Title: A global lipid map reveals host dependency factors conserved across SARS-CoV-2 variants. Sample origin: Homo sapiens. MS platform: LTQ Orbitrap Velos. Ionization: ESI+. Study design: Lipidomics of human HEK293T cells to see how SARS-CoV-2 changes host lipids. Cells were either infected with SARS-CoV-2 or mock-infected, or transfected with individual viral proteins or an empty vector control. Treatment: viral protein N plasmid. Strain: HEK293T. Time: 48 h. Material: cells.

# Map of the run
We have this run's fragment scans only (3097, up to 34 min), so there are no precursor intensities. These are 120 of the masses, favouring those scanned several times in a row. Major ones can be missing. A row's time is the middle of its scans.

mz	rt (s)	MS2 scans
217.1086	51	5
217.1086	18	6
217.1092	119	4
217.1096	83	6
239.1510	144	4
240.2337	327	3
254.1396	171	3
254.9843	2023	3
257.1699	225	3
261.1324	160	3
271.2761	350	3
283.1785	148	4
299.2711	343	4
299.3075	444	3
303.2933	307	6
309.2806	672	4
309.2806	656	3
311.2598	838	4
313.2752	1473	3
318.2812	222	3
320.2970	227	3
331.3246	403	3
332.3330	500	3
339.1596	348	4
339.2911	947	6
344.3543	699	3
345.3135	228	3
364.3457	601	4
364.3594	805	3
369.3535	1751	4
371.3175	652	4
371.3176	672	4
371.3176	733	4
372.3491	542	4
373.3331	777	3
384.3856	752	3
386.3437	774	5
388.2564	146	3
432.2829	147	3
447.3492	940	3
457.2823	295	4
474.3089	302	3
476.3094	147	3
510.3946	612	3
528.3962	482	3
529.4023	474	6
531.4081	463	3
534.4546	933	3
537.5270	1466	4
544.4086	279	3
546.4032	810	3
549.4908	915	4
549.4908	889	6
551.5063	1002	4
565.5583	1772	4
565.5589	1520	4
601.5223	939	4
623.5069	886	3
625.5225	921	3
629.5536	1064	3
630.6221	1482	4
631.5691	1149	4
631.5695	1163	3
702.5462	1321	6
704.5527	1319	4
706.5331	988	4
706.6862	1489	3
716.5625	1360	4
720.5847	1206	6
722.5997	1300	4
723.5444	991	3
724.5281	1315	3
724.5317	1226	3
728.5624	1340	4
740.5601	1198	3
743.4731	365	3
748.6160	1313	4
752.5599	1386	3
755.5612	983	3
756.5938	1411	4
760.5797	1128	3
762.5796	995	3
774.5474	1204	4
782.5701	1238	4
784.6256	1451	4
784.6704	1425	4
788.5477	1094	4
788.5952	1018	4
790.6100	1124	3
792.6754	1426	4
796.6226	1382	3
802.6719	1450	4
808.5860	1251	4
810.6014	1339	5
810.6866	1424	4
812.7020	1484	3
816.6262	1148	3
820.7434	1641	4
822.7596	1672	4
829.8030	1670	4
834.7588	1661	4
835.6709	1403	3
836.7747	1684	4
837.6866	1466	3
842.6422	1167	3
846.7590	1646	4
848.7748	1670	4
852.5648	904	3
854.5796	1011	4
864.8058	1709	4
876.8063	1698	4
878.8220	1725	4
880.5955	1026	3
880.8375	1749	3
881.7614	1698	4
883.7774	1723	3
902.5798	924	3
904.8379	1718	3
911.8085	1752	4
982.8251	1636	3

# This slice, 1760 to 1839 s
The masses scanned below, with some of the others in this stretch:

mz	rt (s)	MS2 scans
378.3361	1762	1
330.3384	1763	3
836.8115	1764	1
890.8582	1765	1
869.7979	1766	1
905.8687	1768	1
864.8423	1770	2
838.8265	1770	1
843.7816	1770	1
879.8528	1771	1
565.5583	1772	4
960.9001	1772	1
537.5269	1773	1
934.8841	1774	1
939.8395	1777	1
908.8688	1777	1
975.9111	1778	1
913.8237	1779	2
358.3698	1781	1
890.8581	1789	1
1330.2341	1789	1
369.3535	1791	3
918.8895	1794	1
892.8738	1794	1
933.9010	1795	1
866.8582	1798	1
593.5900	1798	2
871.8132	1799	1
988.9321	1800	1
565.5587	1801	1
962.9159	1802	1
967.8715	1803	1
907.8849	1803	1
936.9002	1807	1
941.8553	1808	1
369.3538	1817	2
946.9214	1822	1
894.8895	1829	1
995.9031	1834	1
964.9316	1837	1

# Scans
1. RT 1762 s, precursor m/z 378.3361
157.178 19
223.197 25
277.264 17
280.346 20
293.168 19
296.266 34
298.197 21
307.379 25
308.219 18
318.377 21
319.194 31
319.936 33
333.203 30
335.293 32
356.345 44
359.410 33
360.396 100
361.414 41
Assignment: The ion is C22H45NNaO2+. Another ion of the same compound would help confirm this. Much of the strong signal is not assigned to this ion.

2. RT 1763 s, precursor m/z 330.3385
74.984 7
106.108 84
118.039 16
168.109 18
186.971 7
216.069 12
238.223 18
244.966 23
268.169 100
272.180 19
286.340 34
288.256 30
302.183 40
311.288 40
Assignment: The ion is C20H44NO2+. Much of the strong signal is not assigned to this ion.

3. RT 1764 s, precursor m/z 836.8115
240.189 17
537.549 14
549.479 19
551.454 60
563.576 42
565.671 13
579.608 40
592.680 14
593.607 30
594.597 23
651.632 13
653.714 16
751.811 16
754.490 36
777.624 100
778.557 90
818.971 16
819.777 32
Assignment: Tentative composition C53H106NO5+.

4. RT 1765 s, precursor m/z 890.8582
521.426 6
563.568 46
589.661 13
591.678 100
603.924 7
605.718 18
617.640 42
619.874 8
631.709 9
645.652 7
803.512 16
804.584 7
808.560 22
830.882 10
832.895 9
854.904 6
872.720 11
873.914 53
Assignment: Tentative composition C57H112NO5+. This scan alone may not settle the call.

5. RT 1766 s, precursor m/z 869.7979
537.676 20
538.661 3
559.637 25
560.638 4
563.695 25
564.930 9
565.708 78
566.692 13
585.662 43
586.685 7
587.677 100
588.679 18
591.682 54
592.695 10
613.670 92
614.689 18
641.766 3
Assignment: Tentative composition C55H106NaO5+. Another ion of the same compound would help confirm this.

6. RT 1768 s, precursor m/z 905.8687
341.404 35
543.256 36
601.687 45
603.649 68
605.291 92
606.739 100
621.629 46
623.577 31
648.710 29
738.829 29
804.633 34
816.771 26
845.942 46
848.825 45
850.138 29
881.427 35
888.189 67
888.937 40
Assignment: Tentative composition C57H113N2O5+. Another ion of the same compound would help confirm this.

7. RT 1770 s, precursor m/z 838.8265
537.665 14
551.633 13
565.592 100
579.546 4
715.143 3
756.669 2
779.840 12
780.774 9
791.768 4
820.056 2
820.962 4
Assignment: Tentative composition C53H108NO5+.

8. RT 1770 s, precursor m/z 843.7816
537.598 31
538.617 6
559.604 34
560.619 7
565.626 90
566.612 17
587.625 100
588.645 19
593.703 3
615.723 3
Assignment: Tentative composition C53H104NaO5+. Another ion of the same compound would help confirm this.

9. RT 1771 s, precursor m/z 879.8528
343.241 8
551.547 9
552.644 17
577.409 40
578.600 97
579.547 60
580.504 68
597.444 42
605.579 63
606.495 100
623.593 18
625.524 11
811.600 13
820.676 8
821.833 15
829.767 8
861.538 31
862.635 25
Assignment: Tentative composition C55H111N2O5+. Another ion of the same compound would help confirm this.

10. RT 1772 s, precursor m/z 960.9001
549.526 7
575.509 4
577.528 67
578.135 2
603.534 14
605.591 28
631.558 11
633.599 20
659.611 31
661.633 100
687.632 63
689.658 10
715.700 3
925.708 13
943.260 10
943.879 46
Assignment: The ion is C61H118NO6+.

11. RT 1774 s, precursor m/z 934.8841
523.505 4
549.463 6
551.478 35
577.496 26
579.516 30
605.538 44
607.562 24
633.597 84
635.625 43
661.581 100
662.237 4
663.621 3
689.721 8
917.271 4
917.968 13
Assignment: The ion is C59H116NO6+. Much of the strong signal is not assigned to this ion.

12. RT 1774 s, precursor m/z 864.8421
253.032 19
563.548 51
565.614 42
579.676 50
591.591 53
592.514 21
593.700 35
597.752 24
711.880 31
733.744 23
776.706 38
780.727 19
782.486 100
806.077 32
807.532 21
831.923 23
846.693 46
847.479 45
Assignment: Tentative composition C55H110NO5+. This scan alone may not settle the call.

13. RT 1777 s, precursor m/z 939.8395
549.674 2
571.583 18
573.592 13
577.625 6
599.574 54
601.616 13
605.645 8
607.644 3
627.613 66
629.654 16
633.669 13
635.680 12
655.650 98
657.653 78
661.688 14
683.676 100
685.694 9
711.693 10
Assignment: Tentative composition C59H112NaO6+. This scan alone may not settle the call.

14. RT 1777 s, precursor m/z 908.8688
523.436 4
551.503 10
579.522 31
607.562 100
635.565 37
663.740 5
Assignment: Tentative composition C57H114NO6+.

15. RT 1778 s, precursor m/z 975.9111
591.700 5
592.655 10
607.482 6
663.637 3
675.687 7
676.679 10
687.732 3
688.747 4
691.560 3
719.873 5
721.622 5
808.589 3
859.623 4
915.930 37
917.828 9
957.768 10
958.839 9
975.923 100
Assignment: The ion is C61H119N2O6+. Another ion of the same compound would help confirm this.

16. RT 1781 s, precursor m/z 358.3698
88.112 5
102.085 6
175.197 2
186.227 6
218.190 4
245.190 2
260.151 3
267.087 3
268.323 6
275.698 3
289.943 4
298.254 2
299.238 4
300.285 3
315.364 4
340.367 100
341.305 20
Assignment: The ion is C22H48NO2+.

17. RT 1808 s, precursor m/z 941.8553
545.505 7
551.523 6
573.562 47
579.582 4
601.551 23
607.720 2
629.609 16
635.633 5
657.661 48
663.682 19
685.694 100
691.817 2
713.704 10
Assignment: The ion is C59H114NaO6+. This scan alone may not settle the call.

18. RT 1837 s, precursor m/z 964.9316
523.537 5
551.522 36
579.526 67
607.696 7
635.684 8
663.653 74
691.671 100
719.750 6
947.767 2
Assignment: The ion is C61H122NO6+.

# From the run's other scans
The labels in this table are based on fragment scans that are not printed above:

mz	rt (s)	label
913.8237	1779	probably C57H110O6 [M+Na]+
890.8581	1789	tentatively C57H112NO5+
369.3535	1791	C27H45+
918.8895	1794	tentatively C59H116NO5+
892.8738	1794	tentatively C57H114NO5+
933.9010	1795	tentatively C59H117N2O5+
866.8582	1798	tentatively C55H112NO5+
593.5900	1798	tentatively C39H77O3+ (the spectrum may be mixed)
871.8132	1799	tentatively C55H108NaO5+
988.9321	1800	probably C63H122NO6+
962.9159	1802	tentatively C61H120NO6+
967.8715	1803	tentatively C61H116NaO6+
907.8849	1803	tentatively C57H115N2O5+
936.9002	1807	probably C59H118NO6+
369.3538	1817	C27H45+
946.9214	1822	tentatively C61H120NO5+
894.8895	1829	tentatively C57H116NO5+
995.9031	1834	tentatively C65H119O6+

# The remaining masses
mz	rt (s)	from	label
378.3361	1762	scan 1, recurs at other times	probably C22H45NNaO2+ (the spectrum may be mixed) (perhaps background, or a peak's tail)
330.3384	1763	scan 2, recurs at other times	probably C20H44NO2+ (the spectrum may be mixed) (perhaps background, or a peak's tail)
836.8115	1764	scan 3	tentatively C53H106NO5+
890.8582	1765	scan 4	tentatively C57H112NO5+
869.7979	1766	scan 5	tentatively C55H106NaO5+
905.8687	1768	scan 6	tentatively C57H113N2O5+
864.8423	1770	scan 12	tentatively C55H110NO5+
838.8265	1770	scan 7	tentatively C53H108NO5+
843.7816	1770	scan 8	tentatively C53H104NaO5+
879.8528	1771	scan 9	tentatively C55H111N2O5+
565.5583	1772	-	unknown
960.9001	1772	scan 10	probably C61H118NO6+
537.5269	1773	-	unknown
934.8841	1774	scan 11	probably C59H116NO6+ (the spectrum may be mixed)
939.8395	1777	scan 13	tentatively C59H112NaO6+
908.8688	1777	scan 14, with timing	probably [M+NH4]+ of the molecule that gives 913.8237 (C57H110O6)
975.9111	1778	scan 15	probably C61H119N2O6+
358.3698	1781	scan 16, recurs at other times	probably C22H48NO2+ (perhaps background, or a peak's tail)
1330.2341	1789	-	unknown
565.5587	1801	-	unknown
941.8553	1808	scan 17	probably C59H114NaO6+
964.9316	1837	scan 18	probably C61H122NO6+

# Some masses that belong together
- At 1779 s, 2 masses probably come from one molecule, C57H110O6: 913.8237 [M+Na]+ and 908.8688 [M+NH4]+.